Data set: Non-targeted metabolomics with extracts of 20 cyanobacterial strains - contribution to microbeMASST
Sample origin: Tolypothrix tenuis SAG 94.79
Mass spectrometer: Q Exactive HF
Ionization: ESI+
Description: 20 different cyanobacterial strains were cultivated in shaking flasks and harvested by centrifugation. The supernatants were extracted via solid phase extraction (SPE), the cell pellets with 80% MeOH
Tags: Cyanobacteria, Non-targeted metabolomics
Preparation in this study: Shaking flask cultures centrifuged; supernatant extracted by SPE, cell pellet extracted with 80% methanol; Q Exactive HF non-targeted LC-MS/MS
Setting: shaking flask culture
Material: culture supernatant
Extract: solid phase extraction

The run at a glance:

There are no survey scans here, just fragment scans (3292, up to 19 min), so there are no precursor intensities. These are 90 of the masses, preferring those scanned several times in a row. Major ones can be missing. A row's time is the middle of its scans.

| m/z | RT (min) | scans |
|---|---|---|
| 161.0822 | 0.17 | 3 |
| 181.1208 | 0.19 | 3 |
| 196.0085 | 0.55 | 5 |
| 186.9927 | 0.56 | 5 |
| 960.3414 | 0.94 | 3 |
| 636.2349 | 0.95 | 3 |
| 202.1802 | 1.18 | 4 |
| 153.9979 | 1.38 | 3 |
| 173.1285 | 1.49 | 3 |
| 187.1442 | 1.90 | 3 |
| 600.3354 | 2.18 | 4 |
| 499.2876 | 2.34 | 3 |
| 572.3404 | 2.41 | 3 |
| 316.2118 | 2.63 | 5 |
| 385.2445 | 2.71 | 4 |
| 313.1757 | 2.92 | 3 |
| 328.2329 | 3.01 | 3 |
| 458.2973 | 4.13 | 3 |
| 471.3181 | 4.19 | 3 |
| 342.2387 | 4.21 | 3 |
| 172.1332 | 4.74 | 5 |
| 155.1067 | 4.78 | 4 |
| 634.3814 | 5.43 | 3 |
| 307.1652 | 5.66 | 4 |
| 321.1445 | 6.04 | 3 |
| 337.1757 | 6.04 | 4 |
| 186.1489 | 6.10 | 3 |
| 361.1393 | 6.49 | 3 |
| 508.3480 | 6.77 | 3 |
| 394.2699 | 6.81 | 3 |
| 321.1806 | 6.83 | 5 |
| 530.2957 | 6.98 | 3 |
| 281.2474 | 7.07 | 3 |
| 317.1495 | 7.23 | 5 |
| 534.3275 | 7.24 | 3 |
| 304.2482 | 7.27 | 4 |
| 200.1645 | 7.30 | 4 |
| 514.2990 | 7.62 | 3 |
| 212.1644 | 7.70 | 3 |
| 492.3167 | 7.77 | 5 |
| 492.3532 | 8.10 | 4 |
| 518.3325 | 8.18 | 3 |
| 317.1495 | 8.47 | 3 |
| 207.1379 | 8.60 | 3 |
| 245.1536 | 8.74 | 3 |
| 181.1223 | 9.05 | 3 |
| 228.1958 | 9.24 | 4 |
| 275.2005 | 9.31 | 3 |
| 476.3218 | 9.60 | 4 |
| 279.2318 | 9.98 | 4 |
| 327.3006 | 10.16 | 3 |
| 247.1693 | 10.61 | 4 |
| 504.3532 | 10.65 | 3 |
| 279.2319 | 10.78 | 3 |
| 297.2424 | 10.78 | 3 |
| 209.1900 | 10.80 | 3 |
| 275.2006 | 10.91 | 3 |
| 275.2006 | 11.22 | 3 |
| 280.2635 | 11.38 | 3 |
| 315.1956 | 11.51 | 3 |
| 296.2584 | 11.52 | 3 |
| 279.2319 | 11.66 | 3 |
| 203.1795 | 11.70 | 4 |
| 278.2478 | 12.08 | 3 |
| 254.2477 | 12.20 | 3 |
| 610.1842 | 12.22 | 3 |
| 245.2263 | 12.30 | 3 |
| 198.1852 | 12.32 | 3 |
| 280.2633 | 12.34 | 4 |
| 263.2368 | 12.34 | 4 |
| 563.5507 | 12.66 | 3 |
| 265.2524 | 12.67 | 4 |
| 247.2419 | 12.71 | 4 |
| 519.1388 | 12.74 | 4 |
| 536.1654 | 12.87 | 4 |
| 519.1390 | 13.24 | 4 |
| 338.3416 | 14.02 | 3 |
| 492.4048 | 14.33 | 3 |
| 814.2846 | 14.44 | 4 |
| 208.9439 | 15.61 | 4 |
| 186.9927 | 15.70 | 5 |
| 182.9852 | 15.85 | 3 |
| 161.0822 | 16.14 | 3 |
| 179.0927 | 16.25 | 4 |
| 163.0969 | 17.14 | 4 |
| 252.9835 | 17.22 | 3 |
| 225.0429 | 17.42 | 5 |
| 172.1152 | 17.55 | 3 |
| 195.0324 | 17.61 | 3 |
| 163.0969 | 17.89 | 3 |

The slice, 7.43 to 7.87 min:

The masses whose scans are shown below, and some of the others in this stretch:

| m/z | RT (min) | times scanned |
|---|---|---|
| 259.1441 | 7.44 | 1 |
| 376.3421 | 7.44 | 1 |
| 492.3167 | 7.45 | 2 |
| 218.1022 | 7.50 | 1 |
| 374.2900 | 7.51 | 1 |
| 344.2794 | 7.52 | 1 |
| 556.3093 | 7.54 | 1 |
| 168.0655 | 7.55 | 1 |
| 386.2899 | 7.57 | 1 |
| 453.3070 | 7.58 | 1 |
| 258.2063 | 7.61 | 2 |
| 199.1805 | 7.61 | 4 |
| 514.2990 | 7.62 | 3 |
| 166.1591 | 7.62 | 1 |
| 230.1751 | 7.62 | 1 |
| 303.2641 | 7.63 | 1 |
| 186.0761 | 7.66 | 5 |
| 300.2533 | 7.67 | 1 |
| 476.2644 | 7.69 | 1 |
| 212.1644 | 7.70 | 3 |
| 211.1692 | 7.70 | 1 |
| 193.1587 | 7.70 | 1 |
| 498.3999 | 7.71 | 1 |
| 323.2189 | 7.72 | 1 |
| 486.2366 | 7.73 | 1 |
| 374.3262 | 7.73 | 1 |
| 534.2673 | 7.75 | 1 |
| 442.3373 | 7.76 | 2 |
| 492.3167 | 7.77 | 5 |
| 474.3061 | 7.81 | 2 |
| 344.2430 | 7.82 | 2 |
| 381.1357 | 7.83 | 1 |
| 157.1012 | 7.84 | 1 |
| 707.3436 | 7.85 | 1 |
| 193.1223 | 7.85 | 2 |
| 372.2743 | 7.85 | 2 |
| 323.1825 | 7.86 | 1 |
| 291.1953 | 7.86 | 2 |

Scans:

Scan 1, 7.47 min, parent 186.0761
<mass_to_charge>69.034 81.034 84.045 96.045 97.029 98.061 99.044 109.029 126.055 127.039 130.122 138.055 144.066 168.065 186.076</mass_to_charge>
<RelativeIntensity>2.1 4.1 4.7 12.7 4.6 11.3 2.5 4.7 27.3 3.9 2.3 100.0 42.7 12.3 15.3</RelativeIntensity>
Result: Composition C8H12NO4+; not identified further. (p = 1.00). Class: Organooxygen compounds.
Annotated peaks: 186.076 C8H12NO4+ precursor; 168.065 C8H10NO3+ (loss of H2O); 144.066 C6H10NO3+ (loss of C2H2O); 138.055 C7H8NO2+ (loss of CH4O2); 126.055 C6H8NO2+ (loss of C2H4O2); 109.029 C6H5O2+ (loss of C2H7NO2); 98.061 C5H8NO+ (loss of C3H4O3); 97.029 C5H5O2+ (loss of C3H7NO2); 96.045 C5H6NO+ (loss of C3H6O3); 84.045 C4H6NO+; 81.034 C5H5O+

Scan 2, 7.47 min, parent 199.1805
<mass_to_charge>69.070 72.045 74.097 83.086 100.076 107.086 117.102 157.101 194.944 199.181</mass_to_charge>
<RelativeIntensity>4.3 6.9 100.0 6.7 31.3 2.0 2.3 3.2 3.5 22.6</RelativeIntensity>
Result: Ion C11H23N2O+, likely [M+H]+ of C11H22N2O; structure open. (p = 0.96). Class: Organic carbonic acids and derivatives.
Annotated peaks: 199.181 C11H23N2O+ precursor; 100.076 C5H10NO+ (loss of C6H13N); 83.086 C6H11+; 74.097 C4H12N+; 72.045 C3H6NO+; 69.070 C5H9+
Possible structures for C11H22N2O [M+H]+ (probability): 3-cyclohexyl-1,1-diethylurea, CCN(CC)C(=O)NC1CCCCC1 20%; not listed 80%

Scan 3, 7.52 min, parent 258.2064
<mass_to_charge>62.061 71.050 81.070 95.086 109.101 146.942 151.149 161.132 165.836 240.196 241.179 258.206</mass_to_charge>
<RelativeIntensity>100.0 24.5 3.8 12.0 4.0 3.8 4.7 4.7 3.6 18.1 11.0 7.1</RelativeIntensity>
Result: Ion C14H28NO3+, likely [M+H]+ of C14H27NO3; structure open. (p = 0.97). Class: Organonitrogen compounds.
Annotated peaks: 258.206 C14H28NO3+ precursor; 240.196 C14H26NO2+ (loss of H2O); 161.132 C12H17+; 151.149 C11H19+; 95.086 C7H11+; 71.050 C4H7O+; 62.061 C2H8NO+
Possible structures for C14H27NO3 [M+H]+ (probability): CCC(=O)CCCCCCCCC(=O)NCCO (in silico) 15%; CC(=O)CCCCCCCCCC(=O)NCCO (in silico) 4%; not listed 81%

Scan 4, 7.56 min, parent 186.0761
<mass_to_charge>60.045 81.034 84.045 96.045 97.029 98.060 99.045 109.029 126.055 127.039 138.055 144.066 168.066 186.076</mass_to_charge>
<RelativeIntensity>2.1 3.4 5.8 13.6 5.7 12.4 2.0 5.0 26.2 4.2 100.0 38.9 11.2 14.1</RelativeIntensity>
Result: Composition C8H12NO4+; not identified further. (p = 1.00). Class: Organooxygen compounds.
Annotated peaks: 186.076 C8H12NO4+ precursor; 168.066 C8H10NO3+ (loss of H2O); 144.066 C6H10NO3+ (loss of C2H2O); 138.055 C7H8NO2+ (loss of CH4O2); 127.039 C6H7O3+ (loss of C2H5NO); 126.055 C6H8NO2+ (loss of C2H4O2); 109.029 C6H5O2+ (loss of C2H7NO2); 98.060 C5H8NO+ (loss of C3H4O3); 97.029 C5H5O2+ (loss of C3H7NO2); 96.045 C5H6NO+ (loss of C3H6O3); 84.045 C4H6NO+

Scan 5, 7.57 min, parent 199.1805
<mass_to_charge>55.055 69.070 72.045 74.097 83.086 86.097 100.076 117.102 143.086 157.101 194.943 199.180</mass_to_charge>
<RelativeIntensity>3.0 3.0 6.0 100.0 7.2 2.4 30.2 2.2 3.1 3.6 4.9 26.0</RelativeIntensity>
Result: Composition C11H23N2O+; not identified further. (p = 1.00). Class: Organic carbonic acids and derivatives.
Annotated peaks: 199.180 C11H23N2O+ precursor; 100.076 C5H10NO+ (loss of C6H13N); 83.086 C6H11+; 74.097 C4H12N+; 72.045 C3H6NO+

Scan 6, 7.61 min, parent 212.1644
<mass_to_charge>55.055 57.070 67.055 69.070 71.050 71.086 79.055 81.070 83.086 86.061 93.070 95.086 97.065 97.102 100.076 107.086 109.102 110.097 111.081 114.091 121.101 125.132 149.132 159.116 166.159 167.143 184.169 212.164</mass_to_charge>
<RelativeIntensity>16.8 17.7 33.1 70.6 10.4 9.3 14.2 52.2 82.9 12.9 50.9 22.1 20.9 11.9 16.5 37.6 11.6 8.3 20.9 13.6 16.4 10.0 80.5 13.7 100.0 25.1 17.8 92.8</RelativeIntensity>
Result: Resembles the [M+H-H2O]+ spectrum of Dodecanedioic acid (O=C(O)CCCCCCCCCCC(=O)O, m/z 213.1485); the precursor differs by +HN -O. 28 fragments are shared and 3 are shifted. Ion formula C12H22NO2+. Likely change: O replaced by NH (such as acid to amide). The link is tentative.
Annotated peaks: 212.164 C12H22NO2+ precursor; 167.143 C11H19O+ (loss of CH3NO); 166.159 C11H20N+ (loss of CH2O2); 159.116 C12H15+ (loss of 2 H2O + NH3); 149.132 C11H17+ (loss of CH5NO2); 125.132 C9H17+ (loss of C3H5NO2); 121.101 C9H13+ (loss of C3H9NO2); 114.091 C6H12NO+ (loss of C6H10O); 111.081 C7H11O+; 110.097 C7H12N+; 109.102 C8H13+; 107.086 C8H11+; 97.102 C7H13+; 97.065 C6H9O+; 95.086 C7H11+; 93.070 C7H9+; 83.086 C6H11+; 81.070 C6H9+; 79.055 C6H7+; 71.086 C5H11+; 71.050 C4H7O+; 69.070 C5H9+; 67.055 C5H7+; 57.070 C4H9+; 55.055 C4H7+

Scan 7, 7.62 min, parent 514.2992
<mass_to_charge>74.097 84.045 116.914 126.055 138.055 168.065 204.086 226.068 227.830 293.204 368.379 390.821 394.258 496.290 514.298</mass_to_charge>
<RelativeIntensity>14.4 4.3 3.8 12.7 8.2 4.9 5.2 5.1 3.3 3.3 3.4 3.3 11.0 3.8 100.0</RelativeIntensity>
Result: Neutral losses: H2O to 496.290. Small ions: 84.045 C4H6NO+, 74.097 C4H12N+. Often a marker: 84.045 (glutamate or glutamine fragment); isomers are possible.

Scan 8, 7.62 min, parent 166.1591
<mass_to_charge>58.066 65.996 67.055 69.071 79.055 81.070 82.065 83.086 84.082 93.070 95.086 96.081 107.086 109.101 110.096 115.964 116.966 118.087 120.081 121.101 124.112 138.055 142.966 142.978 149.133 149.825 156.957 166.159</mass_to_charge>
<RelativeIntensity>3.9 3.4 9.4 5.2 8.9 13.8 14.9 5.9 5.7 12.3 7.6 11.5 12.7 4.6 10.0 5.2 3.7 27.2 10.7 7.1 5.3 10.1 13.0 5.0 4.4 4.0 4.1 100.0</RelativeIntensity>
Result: Tentative composition C11H20N+. May be an in-source fragment. (p = 0.81).
Annotated peaks: 166.159 C11H20N+ precursor; 149.133 C11H17+ (loss of NH3); 124.112 C8H14N+ (loss of C3H6); 121.101 C9H13+ (loss of C2H7N); 110.096 C7H12N+ (loss of C4H8); 109.101 C8H13+ (loss of C3H7N); 107.086 C8H11+ (loss of C3H9N); 96.081 C6H10N+ (loss of C5H10); 95.086 C7H11+ (loss of C4H9N); 93.070 C7H9+ (loss of C4H11N); 84.082 C5H10N+ (loss of C6H10); 83.086 C6H11+ (loss of C5H9N); 82.065 C5H8N+ (loss of C6H12); 81.070 C6H9+ (loss of C5H11N); 79.055 C6H7+ (loss of C5H13N); 69.071 C5H9+ (loss of C6H11N); 67.055 C5H7+ (loss of C6H13N); 58.066 C3H8N+

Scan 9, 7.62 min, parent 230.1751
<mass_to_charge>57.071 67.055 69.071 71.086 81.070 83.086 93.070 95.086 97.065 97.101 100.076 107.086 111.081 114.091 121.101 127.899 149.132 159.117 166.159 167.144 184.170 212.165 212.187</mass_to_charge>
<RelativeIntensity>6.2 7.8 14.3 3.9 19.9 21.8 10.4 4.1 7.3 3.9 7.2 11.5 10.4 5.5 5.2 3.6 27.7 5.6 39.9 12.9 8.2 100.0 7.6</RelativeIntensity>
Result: Ion C12H24NO3+, likely [M+H]+ of C12H23NO3; structure open. (p = 0.96).
Annotated peaks: 212.165 C12H22NO2+ (loss of H2O); 184.170 C11H22NO+ (loss of CH2O2); 167.144 C11H19O+ (loss of CH5NO2); 166.159 C11H20N+ (loss of CH2O2 + H2O); 159.117 C12H15+; 149.132 C11H17+; 121.101 C9H13+; 114.091 C6H12NO+; 111.081 C7H11O+; 107.086 C8H11+; 100.076 C5H10NO+; 97.065 C6H9O+; 95.086 C7H11+; 93.070 C7H9+; 83.086 C6H11+; 81.070 C6H9+; 69.071 C5H9+; 67.055 C5H7+; 57.071 C4H9+
Possible structures for C12H23NO3 [M+H]+ (probability): 12-amino-12-oxododecanoic acid, NC(=O)CCCCCCCCCCC(=O)O (in silico) 21%; not listed 79%

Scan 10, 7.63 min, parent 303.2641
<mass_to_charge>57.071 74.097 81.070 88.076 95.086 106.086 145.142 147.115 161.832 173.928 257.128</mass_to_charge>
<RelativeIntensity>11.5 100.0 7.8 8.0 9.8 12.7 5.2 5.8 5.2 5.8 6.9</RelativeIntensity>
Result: Tentative formulas, best first: C16H35N2O3+, score 0.71. The first would be C16H34N2O3 as [M+H]+. If C16H35N2O3+: peaks explained: 106.086 C4H12NO2+, 95.086 C7H11+, 88.076 C4H10NO+, 81.070 C6H9+, 74.097 C4H12N+, 57.071 C4H9+.

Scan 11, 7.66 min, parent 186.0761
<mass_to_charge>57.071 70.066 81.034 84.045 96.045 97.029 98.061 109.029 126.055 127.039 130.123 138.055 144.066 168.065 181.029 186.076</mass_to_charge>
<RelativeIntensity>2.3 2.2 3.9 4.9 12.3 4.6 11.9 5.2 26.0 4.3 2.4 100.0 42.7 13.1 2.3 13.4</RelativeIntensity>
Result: Composition C8H12NO4+; not identified further. (p = 1.00).
Annotated peaks: 186.076 C8H12NO4+ precursor; 168.065 C8H10NO3+ (loss of H2O); 144.066 C6H10NO3+ (loss of C2H2O); 138.055 C7H8NO2+ (loss of CH4O2); 127.039 C6H7O3+ (loss of C2H5NO); 126.055 C6H8NO2+ (loss of C2H4O2); 109.029 C6H5O2+ (loss of C2H7NO2); 98.061 C5H8NO+ (loss of C3H4O3); 97.029 C5H5O2+ (loss of C3H7NO2); 96.045 C5H6NO+ (loss of C3H6O3); 84.045 C4H6NO+

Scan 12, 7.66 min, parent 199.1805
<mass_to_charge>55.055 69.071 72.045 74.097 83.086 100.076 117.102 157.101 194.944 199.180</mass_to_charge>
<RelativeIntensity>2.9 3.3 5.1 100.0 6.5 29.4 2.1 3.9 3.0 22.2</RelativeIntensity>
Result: Ion C11H23N2O+, likely [M+H]+ of C11H22N2O; structure open. (p = 0.96). Class: Organic carbonic acids and derivatives.
Annotated peaks: 199.180 C11H23N2O+ precursor; 100.076 C5H10NO+ (loss of C6H13N); 83.086 C6H11+; 74.097 C4H12N+; 72.045 C3H6NO+
Possible structures for C11H22N2O [M+H]+ (probability): 3-cyclohexyl-1,1-diethylurea, CCN(CC)C(=O)NC1CCCCC1 20%; not listed 80%

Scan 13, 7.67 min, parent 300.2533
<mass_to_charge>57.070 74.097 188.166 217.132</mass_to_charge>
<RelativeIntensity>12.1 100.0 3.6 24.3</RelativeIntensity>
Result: Ion C17H34NO3+, likely [M+H]+ of C17H33NO3; structure open. (p = 0.72).
Annotated peaks: 74.097 C4H12N+; 57.070 C4H9+

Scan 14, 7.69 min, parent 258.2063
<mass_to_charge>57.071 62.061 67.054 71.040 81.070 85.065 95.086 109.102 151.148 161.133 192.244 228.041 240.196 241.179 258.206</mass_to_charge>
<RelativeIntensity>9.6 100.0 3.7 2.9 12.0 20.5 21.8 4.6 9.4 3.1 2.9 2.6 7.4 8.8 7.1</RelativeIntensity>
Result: Ion C14H28NO3+, likely [M+H]+ of C14H27NO3; structure open. (p = 0.95).
Annotated peaks: 258.206 C14H28NO3+ precursor; 240.196 C14H26NO2+ (loss of H2O); 151.148 C11H19+; 109.102 C8H13+; 95.086 C7H11+; 85.065 C5H9O+; 81.070 C6H9+; 62.061 C2H8NO+; 57.071 C4H9+
Possible structures for C14H27NO3 [M+H]+ (probability): CCC(=O)CCCCCCCCC(=O)NCCO (in silico) 15%; CC(=O)CCCCCCCCCC(=O)NCCO (in silico) 4%; not listed 81%

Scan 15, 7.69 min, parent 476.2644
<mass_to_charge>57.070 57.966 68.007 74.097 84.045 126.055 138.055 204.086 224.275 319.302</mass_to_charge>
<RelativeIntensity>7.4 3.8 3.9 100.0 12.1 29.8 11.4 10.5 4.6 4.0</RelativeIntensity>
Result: Tentative formulas, best first: C26H38NO7+, score 0.80. If C26H38NO7+: peaks explained: 204.086 C8H14NO5+, 57.070 C4H9+.

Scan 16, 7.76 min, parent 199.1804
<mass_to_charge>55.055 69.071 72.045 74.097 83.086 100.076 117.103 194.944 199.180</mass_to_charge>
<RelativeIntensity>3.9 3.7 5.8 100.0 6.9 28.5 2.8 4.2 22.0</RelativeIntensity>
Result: Ion C11H23N2O+, likely [M+H]+ of C11H22N2O; structure open. (p = 0.96). Class: Organic carbonic acids and derivatives.
Annotated peaks: 199.180 C11H23N2O+ precursor; 100.076 C5H10NO+ (loss of C6H13N); 83.086 C6H11+; 74.097 C4H12N+; 72.045 C3H6NO+
Possible structures for C11H22N2O [M+H]+ (probability): 3-cyclohexyl-1,1-diethylurea, CCN(CC)C(=O)NC1CCCCC1 20%; not listed 80%

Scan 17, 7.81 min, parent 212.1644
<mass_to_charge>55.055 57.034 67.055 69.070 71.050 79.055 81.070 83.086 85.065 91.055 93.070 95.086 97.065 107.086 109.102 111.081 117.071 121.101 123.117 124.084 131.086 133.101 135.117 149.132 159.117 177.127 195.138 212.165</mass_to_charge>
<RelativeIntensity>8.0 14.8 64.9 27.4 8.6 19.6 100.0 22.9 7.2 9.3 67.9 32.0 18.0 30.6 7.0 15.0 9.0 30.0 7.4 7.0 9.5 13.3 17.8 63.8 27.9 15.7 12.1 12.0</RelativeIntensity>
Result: Elutes with scan 9, and the two masses fit one molecule, C12H23NO3, as [M+H]+ there and [M+H-H2O]+ here. That would make the ion C12H22NO2+.
Annotated peaks: 212.165 C12H22NO2+ precursor; 195.138 C12H19O2+ (loss of NH3); 177.127 C12H17O+ (loss of H2O + NH3); 159.117 C12H15+ (loss of 2 H2O + NH3); 149.132 C11H17+ (loss of CH5NO2); 135.117 C10H15+ (loss of C2H7NO2); 133.101 C10H13+; 131.086 C10H11+; 123.117 C9H15+ (loss of C3H7NO2); 121.101 C9H13+ (loss of C3H9NO2); 117.071 C9H9+; 111.081 C7H11O+; 109.102 C8H13+; 107.086 C8H11+; 97.065 C6H9O+; 95.086 C7H11+; 93.070 C7H9+; 91.055 C7H7+; 85.065 C5H9O+; 83.086 C6H11+; 81.070 C6H9+; 79.055 C6H7+; 71.050 C4H7O+; 69.070 C5H9+; 67.055 C5H7+; 57.034 C3H5O+; 55.055 C4H7+

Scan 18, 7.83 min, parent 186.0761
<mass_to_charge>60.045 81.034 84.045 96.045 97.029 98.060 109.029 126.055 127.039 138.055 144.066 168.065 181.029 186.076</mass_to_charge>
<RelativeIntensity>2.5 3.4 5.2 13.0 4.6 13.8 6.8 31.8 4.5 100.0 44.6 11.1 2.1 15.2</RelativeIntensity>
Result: Composition C8H12NO4+; not identified further. (p = 1.00). Class: Organooxygen compounds.
Annotated peaks: 186.076 C8H12NO4+ precursor; 168.065 C8H10NO3+ (loss of H2O); 144.066 C6H10NO3+ (loss of C2H2O); 138.055 C7H8NO2+ (loss of CH4O2); 127.039 C6H7O3+ (loss of C2H5NO); 126.055 C6H8NO2+ (loss of C2H4O2); 109.029 C6H5O2+ (loss of C2H7NO2); 98.060 C5H8NO+ (loss of C3H4O3); 97.029 C5H5O2+ (loss of C3H7NO2); 96.045 C5H6NO+ (loss of C3H6O3); 84.045 C4H6NO+

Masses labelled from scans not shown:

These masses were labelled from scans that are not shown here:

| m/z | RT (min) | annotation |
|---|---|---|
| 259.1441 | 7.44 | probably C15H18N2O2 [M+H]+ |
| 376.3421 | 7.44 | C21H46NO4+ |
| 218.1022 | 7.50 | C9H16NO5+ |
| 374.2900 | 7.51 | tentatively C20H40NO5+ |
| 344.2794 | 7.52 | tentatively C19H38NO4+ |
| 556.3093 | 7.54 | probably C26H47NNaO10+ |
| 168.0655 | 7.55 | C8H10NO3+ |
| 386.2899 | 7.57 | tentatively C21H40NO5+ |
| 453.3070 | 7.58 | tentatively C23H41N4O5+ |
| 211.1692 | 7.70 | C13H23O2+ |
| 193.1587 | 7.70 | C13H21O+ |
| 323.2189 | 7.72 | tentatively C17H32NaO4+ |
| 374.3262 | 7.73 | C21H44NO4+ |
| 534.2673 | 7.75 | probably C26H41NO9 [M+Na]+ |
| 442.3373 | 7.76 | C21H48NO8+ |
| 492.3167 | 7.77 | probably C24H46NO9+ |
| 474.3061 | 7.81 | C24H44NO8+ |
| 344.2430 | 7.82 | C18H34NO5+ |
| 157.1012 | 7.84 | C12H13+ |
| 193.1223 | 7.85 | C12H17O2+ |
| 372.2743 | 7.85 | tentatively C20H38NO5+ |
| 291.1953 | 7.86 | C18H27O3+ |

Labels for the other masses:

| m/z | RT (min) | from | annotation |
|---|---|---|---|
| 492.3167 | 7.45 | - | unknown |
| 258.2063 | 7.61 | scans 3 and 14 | probably C14H27NO3 [M+H]+ |
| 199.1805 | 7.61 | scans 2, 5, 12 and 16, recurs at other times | probably C11H22N2O [M+H]+ (perhaps background, or a peak's tail) |
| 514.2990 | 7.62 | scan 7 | unknown |
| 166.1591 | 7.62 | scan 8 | tentatively C11H20N+ |
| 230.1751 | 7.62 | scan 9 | probably C12H23NO3 [M+H]+ |
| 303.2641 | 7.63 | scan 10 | unknown |
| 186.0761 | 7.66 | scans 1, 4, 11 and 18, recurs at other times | C8H12NO4+ (perhaps background, or a peak's tail) |
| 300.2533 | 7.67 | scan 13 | probably C17H33NO3 [M+H]+ |
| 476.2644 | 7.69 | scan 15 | unknown |
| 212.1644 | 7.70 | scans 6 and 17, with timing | probably [M+H-H2O]+ of the molecule that gives 230.1751 (C12H23NO3) |
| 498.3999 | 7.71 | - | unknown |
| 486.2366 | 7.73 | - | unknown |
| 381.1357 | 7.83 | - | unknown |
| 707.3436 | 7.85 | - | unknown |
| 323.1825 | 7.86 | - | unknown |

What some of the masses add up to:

- At 7.62 min, 2 masses probably come from one molecule, C12H23NO3: 230.1751 [M+H]+ and 212.1644 [M+H-H2O]+.